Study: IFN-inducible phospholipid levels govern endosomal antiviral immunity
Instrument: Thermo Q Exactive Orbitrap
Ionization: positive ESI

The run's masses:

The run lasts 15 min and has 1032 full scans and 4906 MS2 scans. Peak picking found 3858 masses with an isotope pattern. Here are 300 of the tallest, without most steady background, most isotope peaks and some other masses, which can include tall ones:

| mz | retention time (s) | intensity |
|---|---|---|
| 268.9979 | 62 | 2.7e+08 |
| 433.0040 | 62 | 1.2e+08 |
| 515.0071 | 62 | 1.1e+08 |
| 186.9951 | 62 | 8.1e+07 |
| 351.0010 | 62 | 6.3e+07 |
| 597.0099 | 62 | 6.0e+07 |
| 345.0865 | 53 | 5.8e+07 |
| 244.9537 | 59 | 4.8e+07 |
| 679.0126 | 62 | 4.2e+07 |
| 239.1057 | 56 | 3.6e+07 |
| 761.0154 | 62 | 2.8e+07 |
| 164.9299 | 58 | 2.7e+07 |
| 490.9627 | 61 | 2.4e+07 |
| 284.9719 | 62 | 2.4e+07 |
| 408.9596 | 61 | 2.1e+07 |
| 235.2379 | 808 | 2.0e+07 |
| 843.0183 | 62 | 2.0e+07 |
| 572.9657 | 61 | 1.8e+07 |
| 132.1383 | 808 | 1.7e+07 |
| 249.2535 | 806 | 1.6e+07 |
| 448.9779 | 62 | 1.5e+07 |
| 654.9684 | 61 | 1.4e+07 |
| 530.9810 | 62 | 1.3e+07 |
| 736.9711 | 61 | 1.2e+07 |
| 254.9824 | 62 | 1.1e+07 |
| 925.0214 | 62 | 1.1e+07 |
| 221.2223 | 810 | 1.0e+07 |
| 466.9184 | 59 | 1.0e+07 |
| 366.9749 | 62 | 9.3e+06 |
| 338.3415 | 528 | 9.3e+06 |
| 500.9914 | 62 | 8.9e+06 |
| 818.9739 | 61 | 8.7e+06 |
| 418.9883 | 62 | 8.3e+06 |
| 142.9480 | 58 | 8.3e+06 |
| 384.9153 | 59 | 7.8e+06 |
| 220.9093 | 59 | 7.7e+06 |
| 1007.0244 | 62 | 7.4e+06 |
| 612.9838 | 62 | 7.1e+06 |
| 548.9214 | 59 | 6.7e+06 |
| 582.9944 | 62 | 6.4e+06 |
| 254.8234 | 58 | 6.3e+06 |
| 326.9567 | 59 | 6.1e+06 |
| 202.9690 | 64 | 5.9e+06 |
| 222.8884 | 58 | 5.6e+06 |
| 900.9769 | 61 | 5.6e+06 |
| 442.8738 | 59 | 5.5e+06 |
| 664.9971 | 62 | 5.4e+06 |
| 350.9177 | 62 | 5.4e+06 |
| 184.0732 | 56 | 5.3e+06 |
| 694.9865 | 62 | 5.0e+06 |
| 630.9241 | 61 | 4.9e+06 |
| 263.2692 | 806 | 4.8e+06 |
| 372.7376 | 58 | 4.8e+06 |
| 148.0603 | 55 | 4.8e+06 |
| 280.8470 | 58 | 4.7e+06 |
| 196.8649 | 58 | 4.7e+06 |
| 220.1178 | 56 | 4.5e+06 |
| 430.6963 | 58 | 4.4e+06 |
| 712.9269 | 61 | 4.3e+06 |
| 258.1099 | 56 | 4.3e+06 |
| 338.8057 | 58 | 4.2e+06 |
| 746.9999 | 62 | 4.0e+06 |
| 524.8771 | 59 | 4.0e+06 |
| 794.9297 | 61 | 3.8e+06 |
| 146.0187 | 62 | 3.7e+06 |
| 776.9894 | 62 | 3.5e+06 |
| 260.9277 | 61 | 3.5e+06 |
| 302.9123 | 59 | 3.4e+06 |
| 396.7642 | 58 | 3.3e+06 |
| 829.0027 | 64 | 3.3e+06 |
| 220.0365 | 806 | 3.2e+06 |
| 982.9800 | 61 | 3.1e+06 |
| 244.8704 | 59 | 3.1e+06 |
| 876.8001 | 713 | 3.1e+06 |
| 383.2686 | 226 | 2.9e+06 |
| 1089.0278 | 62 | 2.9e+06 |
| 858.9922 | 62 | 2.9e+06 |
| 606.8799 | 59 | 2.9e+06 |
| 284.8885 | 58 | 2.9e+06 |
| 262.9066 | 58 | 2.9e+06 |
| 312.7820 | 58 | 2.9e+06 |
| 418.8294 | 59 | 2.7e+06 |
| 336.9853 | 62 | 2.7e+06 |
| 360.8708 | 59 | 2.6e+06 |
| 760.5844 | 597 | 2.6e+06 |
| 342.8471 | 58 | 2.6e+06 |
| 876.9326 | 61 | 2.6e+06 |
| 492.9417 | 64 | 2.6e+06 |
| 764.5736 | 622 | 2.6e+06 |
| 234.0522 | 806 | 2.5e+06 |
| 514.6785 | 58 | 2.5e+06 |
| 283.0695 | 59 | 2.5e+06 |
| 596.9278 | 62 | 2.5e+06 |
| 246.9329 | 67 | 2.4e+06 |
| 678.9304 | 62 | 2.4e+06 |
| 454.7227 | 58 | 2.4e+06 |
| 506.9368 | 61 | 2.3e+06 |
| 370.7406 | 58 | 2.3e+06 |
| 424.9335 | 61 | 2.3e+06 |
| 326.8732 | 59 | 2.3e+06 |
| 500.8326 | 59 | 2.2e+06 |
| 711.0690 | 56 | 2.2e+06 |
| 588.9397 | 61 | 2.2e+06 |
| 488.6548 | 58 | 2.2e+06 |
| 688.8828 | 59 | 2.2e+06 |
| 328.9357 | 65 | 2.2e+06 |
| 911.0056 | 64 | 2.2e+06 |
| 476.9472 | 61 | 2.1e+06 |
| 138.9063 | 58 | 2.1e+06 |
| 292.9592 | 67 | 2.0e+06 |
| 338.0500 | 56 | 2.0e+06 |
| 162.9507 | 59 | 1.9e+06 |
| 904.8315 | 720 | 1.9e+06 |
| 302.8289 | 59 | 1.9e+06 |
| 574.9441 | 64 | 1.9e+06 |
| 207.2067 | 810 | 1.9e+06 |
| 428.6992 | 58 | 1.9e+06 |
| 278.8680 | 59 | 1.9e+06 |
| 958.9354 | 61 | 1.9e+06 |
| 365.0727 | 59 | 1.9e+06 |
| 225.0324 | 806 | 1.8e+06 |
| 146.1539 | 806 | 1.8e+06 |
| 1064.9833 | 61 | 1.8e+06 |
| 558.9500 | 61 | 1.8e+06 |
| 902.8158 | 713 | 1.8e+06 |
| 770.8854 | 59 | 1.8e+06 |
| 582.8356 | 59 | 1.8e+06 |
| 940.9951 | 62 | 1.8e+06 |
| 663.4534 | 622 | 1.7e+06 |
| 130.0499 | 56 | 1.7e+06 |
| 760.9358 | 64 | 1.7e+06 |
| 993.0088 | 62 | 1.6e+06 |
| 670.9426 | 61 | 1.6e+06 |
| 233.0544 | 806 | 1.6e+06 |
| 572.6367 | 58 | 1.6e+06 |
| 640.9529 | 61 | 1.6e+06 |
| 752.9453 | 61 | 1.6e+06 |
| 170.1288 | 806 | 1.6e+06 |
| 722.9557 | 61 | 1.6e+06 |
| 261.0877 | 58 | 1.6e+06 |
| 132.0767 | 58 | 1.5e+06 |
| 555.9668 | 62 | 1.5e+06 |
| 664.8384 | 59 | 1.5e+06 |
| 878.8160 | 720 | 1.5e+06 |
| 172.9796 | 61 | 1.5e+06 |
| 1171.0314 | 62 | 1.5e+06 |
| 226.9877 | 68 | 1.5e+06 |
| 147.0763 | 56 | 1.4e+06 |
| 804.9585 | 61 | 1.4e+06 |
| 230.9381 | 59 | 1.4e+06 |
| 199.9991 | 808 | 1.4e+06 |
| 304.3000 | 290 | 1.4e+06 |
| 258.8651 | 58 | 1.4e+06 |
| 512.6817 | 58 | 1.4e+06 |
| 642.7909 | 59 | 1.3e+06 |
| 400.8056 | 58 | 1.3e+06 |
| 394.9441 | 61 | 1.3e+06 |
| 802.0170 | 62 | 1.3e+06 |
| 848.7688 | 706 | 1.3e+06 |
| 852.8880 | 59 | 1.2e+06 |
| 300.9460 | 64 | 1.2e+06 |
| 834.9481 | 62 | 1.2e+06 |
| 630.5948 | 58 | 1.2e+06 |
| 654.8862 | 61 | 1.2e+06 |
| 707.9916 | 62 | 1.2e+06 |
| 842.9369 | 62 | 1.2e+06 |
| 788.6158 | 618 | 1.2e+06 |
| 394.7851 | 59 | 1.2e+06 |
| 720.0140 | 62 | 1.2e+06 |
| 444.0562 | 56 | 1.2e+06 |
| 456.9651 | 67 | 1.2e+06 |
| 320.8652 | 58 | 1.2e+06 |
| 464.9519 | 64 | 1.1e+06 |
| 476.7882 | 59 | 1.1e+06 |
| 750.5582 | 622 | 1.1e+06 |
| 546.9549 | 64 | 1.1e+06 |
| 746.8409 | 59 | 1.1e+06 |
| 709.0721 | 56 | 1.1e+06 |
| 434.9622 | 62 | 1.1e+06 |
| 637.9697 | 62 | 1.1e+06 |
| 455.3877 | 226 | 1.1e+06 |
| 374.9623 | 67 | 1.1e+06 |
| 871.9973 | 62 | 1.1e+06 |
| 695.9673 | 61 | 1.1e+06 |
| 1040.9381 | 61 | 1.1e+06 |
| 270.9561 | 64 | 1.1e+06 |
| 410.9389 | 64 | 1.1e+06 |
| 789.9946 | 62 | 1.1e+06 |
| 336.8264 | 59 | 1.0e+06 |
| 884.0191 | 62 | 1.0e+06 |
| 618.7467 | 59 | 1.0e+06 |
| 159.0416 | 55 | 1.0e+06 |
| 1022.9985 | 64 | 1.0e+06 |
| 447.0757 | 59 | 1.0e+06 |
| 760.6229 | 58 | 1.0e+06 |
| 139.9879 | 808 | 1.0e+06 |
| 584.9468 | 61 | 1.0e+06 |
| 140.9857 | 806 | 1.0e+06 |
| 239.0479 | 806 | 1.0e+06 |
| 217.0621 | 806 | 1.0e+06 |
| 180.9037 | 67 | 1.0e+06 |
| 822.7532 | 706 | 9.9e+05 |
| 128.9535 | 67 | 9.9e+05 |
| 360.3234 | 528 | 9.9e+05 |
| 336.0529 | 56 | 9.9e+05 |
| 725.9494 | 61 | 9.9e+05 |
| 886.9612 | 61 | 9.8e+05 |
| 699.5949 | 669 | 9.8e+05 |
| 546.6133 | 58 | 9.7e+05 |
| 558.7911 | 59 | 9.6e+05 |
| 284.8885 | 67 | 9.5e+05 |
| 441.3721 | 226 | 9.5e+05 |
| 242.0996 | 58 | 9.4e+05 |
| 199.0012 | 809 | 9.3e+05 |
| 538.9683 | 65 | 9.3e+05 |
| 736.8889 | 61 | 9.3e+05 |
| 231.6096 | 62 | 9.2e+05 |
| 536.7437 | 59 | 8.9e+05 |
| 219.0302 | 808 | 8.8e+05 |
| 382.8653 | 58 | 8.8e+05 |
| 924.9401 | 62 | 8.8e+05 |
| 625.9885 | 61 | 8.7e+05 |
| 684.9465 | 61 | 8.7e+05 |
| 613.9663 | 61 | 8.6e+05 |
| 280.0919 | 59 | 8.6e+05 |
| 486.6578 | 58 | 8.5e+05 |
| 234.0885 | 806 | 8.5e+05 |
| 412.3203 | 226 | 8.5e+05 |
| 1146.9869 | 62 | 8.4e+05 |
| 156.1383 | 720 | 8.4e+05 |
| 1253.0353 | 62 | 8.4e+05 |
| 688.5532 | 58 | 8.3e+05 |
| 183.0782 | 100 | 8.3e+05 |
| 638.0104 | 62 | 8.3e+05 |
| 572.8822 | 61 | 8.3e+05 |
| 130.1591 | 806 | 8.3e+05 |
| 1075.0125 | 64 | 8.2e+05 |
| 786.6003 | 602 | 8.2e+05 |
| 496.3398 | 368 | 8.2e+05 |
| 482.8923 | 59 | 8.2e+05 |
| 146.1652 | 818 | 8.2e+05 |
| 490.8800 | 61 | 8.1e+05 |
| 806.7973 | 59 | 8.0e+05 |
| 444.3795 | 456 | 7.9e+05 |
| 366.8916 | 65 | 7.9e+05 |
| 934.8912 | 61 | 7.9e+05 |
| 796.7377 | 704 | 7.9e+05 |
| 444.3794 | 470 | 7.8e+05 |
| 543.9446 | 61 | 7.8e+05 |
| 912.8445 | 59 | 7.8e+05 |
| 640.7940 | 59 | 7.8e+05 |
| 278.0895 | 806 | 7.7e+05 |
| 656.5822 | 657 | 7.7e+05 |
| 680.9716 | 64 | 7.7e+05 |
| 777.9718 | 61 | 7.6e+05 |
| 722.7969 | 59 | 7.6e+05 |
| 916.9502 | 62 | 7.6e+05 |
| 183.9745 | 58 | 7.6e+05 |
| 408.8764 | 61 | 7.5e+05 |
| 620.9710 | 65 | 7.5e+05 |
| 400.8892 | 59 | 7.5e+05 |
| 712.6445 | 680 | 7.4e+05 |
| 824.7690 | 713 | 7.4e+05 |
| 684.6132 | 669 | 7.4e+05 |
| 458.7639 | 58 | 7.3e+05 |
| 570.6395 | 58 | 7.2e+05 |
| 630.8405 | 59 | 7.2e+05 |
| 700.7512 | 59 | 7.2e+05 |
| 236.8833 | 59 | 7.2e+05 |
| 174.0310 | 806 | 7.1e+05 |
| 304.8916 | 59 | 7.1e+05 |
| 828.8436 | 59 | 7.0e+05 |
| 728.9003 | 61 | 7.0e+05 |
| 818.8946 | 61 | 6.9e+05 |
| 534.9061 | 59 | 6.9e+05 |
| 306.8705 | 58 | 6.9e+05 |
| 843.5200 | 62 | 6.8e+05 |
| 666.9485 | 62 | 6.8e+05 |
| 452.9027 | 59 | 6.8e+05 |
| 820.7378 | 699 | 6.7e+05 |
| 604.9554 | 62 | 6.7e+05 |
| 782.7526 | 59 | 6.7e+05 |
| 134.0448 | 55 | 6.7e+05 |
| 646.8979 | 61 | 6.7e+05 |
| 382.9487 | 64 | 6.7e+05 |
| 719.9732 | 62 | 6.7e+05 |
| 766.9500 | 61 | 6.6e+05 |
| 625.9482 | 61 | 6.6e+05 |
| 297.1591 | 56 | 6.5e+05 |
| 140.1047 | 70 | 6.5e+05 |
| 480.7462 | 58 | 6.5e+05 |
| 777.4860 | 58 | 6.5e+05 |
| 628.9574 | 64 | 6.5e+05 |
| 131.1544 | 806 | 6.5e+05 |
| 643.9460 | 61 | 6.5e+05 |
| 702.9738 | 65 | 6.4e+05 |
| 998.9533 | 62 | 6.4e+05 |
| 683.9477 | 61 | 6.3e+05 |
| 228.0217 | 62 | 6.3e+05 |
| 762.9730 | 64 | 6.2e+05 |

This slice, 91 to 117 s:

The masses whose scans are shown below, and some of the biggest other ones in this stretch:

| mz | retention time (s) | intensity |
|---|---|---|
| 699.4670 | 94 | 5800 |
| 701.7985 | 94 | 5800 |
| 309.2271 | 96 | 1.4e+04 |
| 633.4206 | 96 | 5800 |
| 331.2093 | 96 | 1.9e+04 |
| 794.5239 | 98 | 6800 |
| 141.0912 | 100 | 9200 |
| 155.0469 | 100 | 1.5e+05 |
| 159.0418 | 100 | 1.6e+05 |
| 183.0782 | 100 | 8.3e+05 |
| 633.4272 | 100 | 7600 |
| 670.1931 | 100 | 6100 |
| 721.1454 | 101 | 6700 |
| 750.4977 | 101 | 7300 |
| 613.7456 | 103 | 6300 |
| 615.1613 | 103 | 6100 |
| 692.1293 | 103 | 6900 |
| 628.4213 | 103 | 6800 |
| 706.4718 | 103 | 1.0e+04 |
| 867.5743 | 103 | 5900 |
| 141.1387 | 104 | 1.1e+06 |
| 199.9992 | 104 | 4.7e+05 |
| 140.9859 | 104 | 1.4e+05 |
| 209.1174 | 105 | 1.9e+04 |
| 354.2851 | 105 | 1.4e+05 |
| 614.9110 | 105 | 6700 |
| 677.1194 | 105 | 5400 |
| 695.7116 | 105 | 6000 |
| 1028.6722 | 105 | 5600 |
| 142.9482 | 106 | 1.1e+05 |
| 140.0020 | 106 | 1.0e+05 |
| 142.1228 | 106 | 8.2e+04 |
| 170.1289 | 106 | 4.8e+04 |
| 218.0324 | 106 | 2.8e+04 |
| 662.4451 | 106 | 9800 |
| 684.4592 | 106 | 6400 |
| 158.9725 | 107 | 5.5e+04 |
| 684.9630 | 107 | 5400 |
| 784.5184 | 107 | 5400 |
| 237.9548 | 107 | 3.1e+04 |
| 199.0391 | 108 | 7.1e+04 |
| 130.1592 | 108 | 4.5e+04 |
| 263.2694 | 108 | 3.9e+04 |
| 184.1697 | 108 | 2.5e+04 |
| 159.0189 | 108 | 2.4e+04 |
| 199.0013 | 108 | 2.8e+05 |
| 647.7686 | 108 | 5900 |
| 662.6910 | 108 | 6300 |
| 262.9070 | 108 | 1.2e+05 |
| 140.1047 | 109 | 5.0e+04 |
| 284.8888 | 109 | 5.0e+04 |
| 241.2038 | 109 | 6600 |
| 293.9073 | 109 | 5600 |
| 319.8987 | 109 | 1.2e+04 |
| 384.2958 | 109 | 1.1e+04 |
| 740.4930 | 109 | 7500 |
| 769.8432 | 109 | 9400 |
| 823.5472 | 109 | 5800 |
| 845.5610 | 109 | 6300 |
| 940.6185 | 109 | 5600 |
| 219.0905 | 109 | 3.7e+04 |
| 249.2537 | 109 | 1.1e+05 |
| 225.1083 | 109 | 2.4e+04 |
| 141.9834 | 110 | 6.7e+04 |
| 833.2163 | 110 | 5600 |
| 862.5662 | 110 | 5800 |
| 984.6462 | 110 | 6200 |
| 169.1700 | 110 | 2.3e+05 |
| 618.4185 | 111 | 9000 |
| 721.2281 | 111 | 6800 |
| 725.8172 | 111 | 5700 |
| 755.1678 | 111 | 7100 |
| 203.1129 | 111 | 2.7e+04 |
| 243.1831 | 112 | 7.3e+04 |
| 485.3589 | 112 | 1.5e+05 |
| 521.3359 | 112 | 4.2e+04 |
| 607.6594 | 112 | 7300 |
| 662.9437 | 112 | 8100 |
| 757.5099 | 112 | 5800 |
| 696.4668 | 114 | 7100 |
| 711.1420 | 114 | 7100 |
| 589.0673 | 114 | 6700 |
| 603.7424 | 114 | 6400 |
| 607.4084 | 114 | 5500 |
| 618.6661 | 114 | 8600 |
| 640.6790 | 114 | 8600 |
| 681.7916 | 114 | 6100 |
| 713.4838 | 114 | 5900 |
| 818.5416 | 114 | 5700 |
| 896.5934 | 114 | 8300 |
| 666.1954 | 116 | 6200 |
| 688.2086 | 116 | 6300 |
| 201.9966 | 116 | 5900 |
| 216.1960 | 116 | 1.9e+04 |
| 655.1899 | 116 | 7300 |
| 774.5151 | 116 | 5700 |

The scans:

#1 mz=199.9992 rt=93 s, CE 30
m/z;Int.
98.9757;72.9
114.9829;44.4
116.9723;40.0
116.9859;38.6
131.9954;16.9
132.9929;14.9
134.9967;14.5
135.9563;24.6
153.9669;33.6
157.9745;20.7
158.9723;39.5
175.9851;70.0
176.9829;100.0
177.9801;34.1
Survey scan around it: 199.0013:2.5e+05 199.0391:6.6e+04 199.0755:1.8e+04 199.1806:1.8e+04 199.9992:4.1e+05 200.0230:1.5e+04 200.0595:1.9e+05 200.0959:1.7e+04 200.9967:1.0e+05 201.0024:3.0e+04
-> Reads as inorganic or metal-containing ion. Confidence 0.80.

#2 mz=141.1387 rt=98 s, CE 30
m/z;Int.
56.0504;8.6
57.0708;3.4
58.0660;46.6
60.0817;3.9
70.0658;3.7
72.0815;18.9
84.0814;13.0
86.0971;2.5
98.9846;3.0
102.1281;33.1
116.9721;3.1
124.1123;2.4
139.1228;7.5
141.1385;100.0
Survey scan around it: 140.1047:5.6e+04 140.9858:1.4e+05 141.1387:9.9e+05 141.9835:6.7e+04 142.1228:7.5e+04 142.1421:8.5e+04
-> Likely formula C8H16N2 ([M+H]+, ion C8H17N2+). Confidence 0.72.
Annotated peaks: 56.0504: C3H6N+ (C5H11N lost); 57.0708: C4H9+ (C4H8N2 lost); 58.0660: C3H8N+ (C5H9N lost); 60.0817: C3H10N+ (C5H7N lost); 70.0658: C4H8N+ (C4H9N lost); 72.0815: C4H10N+ (C4H7N lost); 84.0814: C5H10N+ (C3H7N lost); 86.0971: C5H12N+ (C3H5N lost); 102.1281: C6H16N+ (C2HN lost); 124.1123: C8H14N+ (NH3 lost); 141.1385: precursor

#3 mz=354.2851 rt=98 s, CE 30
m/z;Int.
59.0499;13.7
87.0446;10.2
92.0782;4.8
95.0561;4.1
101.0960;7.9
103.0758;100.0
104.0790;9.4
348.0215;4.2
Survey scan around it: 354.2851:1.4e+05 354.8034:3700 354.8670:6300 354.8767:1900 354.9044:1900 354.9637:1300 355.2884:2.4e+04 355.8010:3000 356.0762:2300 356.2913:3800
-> Likely formula C17H36O6 ([M+NH4]+, ion C17H40NO6+). Confidence 0.88. Class: Organooxygen compounds. This scan alone may not settle the call.
Annotated peaks: 59.0499: C3H7O+; 87.0446: C4H7O2+; 101.0960: C6H13O+; 103.0758: C5H11O2+
Structure candidates for C17H36O6 [M+NH4]+, most likely first: CCCCOCCOCCOCOCCOCCOCCCC: 0.38; not listed: 0.62

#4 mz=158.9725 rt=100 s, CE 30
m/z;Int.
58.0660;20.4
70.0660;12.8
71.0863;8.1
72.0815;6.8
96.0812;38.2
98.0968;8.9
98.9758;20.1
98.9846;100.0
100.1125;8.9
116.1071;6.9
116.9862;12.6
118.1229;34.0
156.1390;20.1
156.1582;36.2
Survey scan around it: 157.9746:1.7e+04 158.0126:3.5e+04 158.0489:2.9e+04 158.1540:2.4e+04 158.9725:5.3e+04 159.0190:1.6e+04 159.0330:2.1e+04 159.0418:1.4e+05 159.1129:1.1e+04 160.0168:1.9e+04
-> No formula scored well. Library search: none. The spectrum may be mixed.

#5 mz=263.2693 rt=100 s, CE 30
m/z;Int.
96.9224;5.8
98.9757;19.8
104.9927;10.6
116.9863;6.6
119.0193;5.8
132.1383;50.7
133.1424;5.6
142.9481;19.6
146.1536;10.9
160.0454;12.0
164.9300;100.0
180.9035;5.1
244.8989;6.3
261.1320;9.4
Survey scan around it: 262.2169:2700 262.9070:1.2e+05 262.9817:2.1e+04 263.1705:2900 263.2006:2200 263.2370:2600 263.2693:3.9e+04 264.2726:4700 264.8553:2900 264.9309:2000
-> Ion formula probably C14H35N2O2+. Some main peaks are unassigned, so the spectrum may be mixed. The spectrum may be mixed.

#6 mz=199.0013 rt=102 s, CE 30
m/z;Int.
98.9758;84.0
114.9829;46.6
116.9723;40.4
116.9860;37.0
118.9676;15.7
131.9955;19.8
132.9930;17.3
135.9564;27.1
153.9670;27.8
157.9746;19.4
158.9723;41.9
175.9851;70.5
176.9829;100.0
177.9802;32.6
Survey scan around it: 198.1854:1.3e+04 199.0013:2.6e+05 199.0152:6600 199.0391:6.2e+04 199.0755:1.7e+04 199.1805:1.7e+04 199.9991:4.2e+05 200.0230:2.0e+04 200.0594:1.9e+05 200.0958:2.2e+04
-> Reads as inorganic or metal-containing ion. Confidence 0.80.

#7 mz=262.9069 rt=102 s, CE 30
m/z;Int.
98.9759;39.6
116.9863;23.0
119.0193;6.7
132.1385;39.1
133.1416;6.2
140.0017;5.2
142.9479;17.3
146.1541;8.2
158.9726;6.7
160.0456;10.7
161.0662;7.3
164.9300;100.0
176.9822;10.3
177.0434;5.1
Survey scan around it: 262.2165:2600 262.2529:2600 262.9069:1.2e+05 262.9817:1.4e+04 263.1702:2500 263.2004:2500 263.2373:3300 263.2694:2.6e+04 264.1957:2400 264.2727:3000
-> Precursor loses H3PO4 to 164.9300. No formula scored well. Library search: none.

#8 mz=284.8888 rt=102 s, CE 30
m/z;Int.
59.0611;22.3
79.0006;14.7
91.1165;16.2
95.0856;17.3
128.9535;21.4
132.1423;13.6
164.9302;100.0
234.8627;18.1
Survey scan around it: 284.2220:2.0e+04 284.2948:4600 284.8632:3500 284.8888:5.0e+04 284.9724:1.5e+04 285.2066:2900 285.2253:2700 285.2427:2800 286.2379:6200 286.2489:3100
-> Reads as inorganic or metal-containing ion. Confidence 0.80. The spectrum may be mixed.

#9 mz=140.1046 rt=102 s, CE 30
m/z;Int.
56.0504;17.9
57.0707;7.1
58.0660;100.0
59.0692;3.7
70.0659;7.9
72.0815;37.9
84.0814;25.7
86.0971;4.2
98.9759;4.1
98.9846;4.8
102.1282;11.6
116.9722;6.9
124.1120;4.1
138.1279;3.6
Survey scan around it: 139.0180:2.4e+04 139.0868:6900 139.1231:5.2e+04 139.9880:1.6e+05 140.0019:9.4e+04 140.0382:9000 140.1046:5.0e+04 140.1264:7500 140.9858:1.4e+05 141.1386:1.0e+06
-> Ion formula probably C6H15NNaO+. Confidence 0.79. The spectrum may be mixed.
Annotated peaks: 56.0504: C3H6N+; 57.0707: C4H9+ (C2H6NNaO lost); 58.0660: C3H8N+ (C3H7NaO lost); 70.0659: C4H8N+; 72.0815: C4H10N+ (C2H5NaO lost); 84.0814: C5H10N+; 86.0971: C5H12N+ (CH3NaO lost)
Structure candidates for C6H15NO [M+Na]+, most likely first: N,N-Diethylethanolamine, CCN(CC)CCO: 0.15; not listed: 0.85

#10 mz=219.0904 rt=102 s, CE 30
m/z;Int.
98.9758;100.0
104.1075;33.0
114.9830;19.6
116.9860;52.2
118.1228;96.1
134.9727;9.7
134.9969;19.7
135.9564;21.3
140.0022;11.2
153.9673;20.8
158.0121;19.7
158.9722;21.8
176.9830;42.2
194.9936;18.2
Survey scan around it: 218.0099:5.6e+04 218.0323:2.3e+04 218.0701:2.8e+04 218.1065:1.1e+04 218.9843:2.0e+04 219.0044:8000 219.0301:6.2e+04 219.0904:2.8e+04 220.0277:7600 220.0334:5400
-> Small ions: 118.1228 C6H16NO+, 104.1075 C5H14NO+. No formula scored well. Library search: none. The spectrum may be mixed.

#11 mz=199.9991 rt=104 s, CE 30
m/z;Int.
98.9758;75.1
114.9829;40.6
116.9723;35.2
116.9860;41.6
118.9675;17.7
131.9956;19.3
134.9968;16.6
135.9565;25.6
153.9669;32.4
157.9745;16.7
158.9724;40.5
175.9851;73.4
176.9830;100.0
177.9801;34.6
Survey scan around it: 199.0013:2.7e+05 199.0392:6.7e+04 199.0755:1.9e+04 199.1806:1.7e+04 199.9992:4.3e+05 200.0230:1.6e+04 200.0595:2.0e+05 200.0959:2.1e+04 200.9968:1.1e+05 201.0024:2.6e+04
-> Reads as inorganic or metal-containing ion. Confidence 0.80.

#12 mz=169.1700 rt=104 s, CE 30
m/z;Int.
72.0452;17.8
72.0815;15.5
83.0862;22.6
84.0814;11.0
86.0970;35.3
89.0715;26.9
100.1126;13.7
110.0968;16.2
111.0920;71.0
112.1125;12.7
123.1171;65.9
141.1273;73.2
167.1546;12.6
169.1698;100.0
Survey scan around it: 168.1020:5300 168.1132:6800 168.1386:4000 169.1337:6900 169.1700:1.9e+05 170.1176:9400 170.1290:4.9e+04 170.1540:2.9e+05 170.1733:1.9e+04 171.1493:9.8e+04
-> Ion formula probably C10H21N2+. Confidence 0.56.
Annotated peaks: 72.0815: C4H10N+ (C6H11N lost); 83.0862: C6H11+ (C4H10N2 lost); 84.0814: C5H10N+ (C5H11N lost); 86.0970: C5H12N+ (C5H9N lost); 100.1126: C6H14N+ (C4H7N lost); 110.0968: C7H12N+ (C3H9N lost); 111.0920: C6H11N2+ (C4H10 lost); 112.1125: C7H14N+ (C3H7N lost); 123.1171: C9H15+ (CH6N2 lost); 169.1698: precursor

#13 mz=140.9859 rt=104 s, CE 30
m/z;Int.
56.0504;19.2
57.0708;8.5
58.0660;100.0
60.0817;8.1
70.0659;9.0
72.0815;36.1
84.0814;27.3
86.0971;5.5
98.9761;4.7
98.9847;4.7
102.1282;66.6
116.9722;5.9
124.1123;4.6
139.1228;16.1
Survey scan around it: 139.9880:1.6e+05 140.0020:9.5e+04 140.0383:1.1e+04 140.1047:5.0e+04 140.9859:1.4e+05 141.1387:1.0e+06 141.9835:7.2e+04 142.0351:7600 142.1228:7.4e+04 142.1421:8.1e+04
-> No formula scored well. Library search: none. The spectrum may be mixed.

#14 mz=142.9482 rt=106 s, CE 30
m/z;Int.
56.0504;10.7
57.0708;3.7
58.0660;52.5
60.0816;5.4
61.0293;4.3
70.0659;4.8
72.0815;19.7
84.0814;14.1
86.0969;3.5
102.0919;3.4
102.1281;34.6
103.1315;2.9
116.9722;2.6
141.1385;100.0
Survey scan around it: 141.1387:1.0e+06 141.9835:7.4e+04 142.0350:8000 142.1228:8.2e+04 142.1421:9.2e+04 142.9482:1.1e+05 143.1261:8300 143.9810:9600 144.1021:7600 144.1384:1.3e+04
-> No formula scored well. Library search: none.

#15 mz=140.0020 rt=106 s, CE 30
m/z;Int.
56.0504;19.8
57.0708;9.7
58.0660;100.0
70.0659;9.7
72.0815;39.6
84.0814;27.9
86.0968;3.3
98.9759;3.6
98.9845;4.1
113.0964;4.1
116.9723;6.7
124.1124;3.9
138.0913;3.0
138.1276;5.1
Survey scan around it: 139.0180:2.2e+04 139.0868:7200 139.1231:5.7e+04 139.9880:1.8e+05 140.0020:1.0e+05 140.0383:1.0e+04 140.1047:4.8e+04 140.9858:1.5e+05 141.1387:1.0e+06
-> No formula scored well. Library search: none. The spectrum may be mixed.

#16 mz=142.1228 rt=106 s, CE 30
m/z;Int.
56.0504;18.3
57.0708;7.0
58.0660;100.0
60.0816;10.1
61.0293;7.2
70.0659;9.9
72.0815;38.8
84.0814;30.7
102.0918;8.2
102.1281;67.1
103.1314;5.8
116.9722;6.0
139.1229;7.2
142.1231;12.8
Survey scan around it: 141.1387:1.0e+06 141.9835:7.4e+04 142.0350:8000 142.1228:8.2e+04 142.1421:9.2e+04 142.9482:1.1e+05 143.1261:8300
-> Likely formula C8H15NO ([M+H]+, ion C8H16NO+). Confidence 0.80. The spectrum may be mixed.
Annotated peaks: 56.0504: C3H6N+ (C5H10O lost); 57.0708: C4H9+ (C4H7NO lost); 58.0660: C3H8N+ (C5H8O lost); 60.0816: C3H10N+ (C5H6O lost); 70.0659: C4H8N+ (C4H8O lost); 72.0815: C4H10N+ (C4H6O lost); 84.0814: C5H10N+ (C3H6O lost); 102.0918: C5H12NO+ (C3H4 lost); 142.1231: precursor

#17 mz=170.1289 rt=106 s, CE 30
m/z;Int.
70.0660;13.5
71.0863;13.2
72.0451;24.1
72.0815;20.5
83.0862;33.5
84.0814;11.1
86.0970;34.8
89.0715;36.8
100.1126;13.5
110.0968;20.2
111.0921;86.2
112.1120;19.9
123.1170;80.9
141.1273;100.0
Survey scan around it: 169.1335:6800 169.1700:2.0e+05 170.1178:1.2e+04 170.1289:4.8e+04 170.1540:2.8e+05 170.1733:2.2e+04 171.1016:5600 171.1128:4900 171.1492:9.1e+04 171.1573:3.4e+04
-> Ion formula probably C8H16N3O+. Confidence 0.59. The spectrum may be mixed.
Annotated peaks: 70.0660: C4H8N+; 71.0863: C5H11+ (C3H5N3O lost); 72.0451: C3H6NO+ (C5H10N2 lost); 72.0815: C4H10N+ (C4H6N2O lost); 83.0862: C6H11+ (C2H5N3O lost); 84.0814: C5H10N+ (C3H6N2O lost); 86.0970: C5H12N+ (C3H4N2O lost); 89.0715: C3H9N2O+ (C5H7N lost); 100.1126: C6H14N+ (C2H2N2O lost); 110.0968: C7H12N+ (CH4N2O lost); 111.0921: C6H11N2+ (C2H5NO lost); 112.1120: C7H14N+ (CH2N2O lost)

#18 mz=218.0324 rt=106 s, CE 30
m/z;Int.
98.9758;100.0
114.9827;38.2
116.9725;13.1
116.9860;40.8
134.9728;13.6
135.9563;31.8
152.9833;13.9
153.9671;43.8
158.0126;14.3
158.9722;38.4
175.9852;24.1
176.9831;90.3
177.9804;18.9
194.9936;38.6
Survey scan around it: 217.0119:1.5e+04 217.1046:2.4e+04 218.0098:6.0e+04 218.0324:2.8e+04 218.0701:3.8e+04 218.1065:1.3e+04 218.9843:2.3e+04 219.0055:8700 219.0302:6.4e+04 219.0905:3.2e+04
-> Reads as inorganic or metal-containing ion. Confidence 0.80. The spectrum may be mixed.

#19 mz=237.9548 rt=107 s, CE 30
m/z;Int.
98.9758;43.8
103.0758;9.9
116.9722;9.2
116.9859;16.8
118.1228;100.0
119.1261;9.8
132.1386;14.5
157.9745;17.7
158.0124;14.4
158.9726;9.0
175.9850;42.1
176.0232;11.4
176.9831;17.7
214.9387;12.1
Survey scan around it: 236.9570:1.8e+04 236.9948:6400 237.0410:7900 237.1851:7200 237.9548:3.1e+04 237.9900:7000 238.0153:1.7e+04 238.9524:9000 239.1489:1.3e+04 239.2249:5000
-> No formula scored well. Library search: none. The spectrum may be mixed.

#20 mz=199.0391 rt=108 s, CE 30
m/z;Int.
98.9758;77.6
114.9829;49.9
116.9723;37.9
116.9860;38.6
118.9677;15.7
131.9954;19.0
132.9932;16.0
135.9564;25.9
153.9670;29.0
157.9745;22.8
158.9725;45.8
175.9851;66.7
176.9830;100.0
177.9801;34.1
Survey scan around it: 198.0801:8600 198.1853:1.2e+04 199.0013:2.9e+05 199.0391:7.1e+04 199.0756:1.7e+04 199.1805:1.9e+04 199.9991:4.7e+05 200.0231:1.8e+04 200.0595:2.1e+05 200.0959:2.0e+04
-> Reads as inorganic or metal-containing ion. Confidence 0.80. The spectrum may be mixed.

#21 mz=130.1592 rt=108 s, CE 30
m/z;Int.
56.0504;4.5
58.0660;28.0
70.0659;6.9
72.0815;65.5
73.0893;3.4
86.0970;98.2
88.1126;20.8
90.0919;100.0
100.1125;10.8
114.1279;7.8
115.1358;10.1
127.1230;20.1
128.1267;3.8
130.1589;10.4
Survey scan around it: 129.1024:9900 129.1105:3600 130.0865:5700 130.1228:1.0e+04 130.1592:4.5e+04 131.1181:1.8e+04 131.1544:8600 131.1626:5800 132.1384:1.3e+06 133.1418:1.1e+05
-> Ion formula C8H20N+; adduct and structure open. Confidence 0.95. Class: Organonitrogen compounds.
Annotated peaks: 58.0660: C3H8N+ (C5H12 lost); 72.0815: C4H10N+ (C4H10 lost); 86.0970: C5H12N+ (C3H8 lost); 88.1126: C5H14N+ (C3H6 lost); 100.1125: C6H14N+ (C2H6 lost); 114.1279: C7H16N+ (CH4 lost); 130.1589: precursor
Structure candidates for C8H20N [M]+, most likely first: diethyl-methyl-propylazanium, CCC[N+](C)(CC)CC: 0.06; Tetraethylammonium, CC[N+](CC)(CC)CC: 0.04; not listed: 0.90

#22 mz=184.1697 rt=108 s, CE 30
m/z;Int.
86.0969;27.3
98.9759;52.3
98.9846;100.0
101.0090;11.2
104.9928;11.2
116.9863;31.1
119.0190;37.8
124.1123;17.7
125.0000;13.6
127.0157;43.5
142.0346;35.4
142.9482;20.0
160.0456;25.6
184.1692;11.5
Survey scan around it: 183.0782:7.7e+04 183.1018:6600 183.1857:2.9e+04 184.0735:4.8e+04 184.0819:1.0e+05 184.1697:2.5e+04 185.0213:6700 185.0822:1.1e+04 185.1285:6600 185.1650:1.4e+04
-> Small ions: 124.1123 C8H14N+, 86.0969 C5H12N+. No formula scored well. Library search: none. The spectrum may be mixed.

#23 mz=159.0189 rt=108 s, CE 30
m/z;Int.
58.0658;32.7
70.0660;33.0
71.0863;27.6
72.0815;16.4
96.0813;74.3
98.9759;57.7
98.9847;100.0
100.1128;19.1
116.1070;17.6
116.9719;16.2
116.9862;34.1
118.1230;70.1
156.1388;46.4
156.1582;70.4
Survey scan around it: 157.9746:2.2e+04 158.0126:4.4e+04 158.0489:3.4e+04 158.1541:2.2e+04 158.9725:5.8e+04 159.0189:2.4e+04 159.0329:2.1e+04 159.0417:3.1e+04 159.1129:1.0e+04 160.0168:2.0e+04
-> No formula scored well. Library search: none. The spectrum may be mixed.

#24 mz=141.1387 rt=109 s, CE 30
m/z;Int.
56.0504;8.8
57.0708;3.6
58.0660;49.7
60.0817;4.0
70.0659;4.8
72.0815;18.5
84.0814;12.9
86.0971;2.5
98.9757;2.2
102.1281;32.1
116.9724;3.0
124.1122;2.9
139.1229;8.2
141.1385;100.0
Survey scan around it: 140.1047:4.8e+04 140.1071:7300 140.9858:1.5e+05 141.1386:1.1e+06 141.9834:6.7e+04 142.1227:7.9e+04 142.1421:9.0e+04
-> Likely formula C8H16N2 ([M+H]+, ion C8H17N2+). Confidence 0.72.
Annotated peaks: 56.0504: C3H6N+ (C5H11N lost); 57.0708: C4H9+ (C4H8N2 lost); 58.0660: C3H8N+ (C5H9N lost); 60.0817: C3H10N+ (C5H7N lost); 70.0659: C4H8N+ (C4H9N lost); 72.0815: C4H10N+ (C4H7N lost); 84.0814: C5H10N+ (C3H7N lost); 86.0971: C5H12N+ (C3H5N lost); 102.1281: C6H16N+ (C2HN lost); 124.1122: C8H14N+ (NH3 lost); 141.1385: precursor

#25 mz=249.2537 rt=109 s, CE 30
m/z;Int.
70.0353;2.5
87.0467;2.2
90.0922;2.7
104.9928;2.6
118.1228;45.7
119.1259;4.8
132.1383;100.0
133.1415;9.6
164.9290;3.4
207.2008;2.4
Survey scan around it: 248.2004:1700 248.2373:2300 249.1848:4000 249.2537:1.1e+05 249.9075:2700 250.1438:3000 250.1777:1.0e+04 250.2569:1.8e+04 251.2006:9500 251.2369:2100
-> Small ions: 132.1383 C7H18NO+, 118.1228 C6H16NO+. No formula scored well. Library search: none.

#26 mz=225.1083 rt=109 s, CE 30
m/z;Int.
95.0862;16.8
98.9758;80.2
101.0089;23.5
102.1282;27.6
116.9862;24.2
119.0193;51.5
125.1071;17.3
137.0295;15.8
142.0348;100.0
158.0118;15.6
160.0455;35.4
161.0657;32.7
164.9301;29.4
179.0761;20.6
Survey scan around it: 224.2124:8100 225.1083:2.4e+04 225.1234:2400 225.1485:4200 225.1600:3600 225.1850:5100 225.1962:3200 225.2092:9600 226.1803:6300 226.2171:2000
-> No formula scored well. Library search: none. The spectrum may be mixed.

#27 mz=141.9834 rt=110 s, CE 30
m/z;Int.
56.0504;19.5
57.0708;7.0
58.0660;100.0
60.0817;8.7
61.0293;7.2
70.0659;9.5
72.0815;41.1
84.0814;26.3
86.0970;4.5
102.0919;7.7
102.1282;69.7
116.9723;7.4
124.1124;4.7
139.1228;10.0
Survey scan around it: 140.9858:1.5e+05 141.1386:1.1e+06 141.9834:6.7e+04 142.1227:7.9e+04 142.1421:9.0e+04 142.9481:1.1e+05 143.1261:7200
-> No formula scored well. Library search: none. The spectrum may be mixed.

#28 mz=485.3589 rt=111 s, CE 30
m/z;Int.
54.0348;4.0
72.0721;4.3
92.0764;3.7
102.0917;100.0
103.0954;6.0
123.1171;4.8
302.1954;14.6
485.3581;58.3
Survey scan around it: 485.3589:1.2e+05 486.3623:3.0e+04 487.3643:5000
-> Likely CC1(C)CC(OC(=O)CCC(=O)OC2CC(C)(C)N(CCO)C(C)(C)C2)CC(C)(C)N1CCO (C26H48N2O6, [M+H]+). Confidence 0.71. Class: Piperidines.
Annotated peaks: 102.0917: C5H12NO+; 123.1171: C9H15+; 485.3581: precursor
Structure candidates for C26H48N2O6 [M+H]+, most likely first: CC1(C)CC(OC(=O)CCC(=O)OC2CC(C)(C)N(CCO)C(C)(C)C2)CC(C)(C)N1CCO: 0.71; CCON1C(C)(C)CC(OC(=O)CCC(=O)OC2CC(C)(C)N(OCC)C(C)(C)C2)CC1(C)C: 0.04; not listed: 0.25

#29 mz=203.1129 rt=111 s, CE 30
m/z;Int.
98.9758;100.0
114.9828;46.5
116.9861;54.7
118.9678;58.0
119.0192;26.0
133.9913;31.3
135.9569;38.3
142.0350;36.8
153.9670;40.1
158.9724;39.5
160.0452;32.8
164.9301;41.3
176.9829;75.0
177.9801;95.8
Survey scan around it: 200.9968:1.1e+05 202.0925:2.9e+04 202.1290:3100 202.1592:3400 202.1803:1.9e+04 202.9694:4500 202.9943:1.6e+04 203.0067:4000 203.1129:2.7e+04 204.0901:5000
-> No formula scored well. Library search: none. The spectrum may be mixed.

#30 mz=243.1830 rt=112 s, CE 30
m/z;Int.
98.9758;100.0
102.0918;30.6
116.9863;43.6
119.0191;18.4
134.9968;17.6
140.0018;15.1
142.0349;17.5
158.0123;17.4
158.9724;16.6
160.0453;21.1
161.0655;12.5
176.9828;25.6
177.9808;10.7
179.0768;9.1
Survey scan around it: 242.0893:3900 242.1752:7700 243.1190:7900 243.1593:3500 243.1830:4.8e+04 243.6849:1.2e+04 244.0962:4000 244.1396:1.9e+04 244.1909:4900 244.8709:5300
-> Small ions: 102.0918 C5H12NO+. No formula scored well. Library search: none.

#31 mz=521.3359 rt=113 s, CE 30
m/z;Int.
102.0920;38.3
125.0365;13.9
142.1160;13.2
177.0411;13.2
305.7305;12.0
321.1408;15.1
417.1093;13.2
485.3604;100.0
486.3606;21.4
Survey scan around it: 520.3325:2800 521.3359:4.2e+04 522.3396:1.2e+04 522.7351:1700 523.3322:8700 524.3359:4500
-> Precursor loses HCl to 485.3604. Small ions: 102.0920 C5H12NO+. No formula scored well. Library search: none.

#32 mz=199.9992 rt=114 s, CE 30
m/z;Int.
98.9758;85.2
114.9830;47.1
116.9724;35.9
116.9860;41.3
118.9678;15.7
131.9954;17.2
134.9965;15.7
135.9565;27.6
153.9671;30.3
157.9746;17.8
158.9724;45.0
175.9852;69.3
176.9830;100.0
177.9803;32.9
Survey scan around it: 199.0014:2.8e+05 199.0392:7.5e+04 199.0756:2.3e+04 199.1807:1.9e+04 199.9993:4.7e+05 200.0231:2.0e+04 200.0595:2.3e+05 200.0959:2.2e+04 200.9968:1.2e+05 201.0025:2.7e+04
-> Reads as inorganic or metal-containing ion. Confidence 0.80.

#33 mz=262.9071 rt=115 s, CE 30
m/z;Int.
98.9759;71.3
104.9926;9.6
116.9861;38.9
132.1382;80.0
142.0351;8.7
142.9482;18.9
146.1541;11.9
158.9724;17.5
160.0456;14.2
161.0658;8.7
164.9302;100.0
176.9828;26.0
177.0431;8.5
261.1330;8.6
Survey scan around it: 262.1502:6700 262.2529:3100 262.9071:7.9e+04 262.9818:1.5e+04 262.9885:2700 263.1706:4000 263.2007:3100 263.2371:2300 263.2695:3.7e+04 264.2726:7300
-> Precursor loses H3PO4 to 164.9302. No formula scored well. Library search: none. The spectrum may be mixed.

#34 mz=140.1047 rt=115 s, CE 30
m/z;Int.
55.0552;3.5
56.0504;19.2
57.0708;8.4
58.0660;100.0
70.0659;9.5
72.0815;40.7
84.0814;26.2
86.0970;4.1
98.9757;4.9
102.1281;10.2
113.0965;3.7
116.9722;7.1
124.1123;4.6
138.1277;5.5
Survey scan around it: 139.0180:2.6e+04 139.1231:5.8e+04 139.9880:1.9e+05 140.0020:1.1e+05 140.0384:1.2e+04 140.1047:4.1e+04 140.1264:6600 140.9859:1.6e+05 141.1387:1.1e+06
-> Ion formula probably C6H15NNaO+. Confidence 0.79. The spectrum may be mixed.
Annotated peaks: 56.0504: C3H6N+; 57.0708: C4H9+ (C2H6NNaO lost); 58.0660: C3H8N+ (C3H7NaO lost); 70.0659: C4H8N+; 72.0815: C4H10N+ (C2H5NaO lost); 84.0814: C5H10N+; 86.0970: C5H12N+ (CH3NaO lost)
Structure candidates for C6H15NO [M+Na]+, most likely first: N,N-Diethylethanolamine, CCN(CC)CCO: 0.15; not listed: 0.85

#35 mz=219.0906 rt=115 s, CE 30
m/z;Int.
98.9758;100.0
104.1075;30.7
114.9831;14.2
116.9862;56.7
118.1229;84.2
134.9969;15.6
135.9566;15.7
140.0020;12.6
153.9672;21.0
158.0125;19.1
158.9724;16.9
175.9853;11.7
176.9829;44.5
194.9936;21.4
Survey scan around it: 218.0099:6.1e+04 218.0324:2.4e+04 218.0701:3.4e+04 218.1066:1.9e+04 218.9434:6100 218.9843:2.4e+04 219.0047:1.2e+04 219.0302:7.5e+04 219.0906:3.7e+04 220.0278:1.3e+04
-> Small ions: 118.1229 C6H16NO+, 104.1075 C5H14NO+. No formula scored well. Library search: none. The spectrum may be mixed.

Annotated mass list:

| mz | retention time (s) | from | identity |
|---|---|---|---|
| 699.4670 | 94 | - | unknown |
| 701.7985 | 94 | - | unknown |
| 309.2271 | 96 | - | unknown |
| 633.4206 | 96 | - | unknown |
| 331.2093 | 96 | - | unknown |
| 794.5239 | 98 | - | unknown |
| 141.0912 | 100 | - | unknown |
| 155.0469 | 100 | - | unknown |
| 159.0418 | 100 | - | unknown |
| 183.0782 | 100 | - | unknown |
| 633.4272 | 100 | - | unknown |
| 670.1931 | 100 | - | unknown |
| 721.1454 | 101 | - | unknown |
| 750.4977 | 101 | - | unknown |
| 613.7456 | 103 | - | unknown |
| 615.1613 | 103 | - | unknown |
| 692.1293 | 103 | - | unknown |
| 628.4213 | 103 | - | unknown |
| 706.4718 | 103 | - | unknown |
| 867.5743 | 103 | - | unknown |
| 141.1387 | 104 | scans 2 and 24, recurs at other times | probably C8H16N2 [M+H]+ (perhaps background, or a peak's tail) |
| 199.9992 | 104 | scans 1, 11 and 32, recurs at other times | probably an inorganic or metal-containing ion (perhaps background, or a peak's tail) |
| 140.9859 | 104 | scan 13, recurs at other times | unknown (perhaps background, or a peak's tail) |
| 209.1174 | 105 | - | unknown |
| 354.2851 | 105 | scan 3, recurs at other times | probably C17H36O6 [M+NH4]+ (perhaps background, or a peak's tail) |
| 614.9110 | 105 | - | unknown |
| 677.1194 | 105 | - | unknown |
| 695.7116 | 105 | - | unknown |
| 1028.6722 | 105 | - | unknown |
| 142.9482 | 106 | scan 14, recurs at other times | unknown (perhaps background, or a peak's tail) |
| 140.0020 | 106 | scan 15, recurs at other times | unknown (perhaps background, or a peak's tail) |
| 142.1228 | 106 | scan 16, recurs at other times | probably C8H15NO [M+H]+ (the spectrum may be mixed) (perhaps background, or a peak's tail) |
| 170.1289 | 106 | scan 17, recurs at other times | tentatively C8H16N3O+ (the spectrum may be mixed) (perhaps background, or a peak's tail) |
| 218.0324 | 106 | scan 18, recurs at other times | probably an inorganic or metal-containing ion (perhaps background, or a peak's tail) |
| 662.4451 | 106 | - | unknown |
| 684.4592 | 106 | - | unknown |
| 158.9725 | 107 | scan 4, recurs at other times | unknown (perhaps background, or a peak's tail) |
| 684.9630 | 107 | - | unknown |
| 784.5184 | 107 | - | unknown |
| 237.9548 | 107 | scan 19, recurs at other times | unknown (perhaps background, or a peak's tail) |
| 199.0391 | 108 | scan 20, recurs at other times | probably an inorganic or metal-containing ion (perhaps background, or a peak's tail) |
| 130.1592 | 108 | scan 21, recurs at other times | C8H20N+ (perhaps background, or a peak's tail) |
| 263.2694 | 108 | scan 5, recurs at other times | tentatively C14H35N2O2+ (the spectrum may be mixed) (perhaps background, or a peak's tail) |
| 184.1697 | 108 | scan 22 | unknown |
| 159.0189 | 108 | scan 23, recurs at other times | unknown (perhaps background, or a peak's tail) |
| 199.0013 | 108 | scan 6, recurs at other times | probably an inorganic or metal-containing ion (perhaps background, or a peak's tail) |
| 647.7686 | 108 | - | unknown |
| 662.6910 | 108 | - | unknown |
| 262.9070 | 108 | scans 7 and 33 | unknown |
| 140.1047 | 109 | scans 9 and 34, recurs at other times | tentatively C6H15NNaO+ (the spectrum may be mixed) (perhaps background, or a peak's tail) |
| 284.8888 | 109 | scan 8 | probably an inorganic or metal-containing ion |
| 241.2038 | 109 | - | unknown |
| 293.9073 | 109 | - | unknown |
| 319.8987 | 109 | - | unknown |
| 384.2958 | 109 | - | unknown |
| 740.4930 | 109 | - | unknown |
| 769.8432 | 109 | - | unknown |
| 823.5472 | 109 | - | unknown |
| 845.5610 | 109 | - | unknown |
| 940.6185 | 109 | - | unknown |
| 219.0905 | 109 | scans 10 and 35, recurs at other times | unknown (perhaps background, or a peak's tail) |
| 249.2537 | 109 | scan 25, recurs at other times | unknown (perhaps background, or a peak's tail) |
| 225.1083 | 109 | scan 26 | unknown |
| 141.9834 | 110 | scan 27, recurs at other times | unknown (perhaps background, or a peak's tail) |
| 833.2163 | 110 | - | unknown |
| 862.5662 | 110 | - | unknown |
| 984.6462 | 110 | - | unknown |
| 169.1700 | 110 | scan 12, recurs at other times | tentatively C10H21N2+ (perhaps background, or a peak's tail) |
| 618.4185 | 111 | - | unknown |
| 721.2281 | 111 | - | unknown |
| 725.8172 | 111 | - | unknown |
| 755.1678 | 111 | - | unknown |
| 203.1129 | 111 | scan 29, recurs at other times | unknown (perhaps background, or a peak's tail) |
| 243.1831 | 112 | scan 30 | unknown |
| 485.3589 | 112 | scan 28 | likely CC1(C)CC(OC(=O)CCC(=O)OC2CC(C)(C)N(CCO)C(C)(C)C2)CC(C)(C)N1CCO, C26H48N2O6 [M+H]+, usually a lab contaminant |
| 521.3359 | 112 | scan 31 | unknown |
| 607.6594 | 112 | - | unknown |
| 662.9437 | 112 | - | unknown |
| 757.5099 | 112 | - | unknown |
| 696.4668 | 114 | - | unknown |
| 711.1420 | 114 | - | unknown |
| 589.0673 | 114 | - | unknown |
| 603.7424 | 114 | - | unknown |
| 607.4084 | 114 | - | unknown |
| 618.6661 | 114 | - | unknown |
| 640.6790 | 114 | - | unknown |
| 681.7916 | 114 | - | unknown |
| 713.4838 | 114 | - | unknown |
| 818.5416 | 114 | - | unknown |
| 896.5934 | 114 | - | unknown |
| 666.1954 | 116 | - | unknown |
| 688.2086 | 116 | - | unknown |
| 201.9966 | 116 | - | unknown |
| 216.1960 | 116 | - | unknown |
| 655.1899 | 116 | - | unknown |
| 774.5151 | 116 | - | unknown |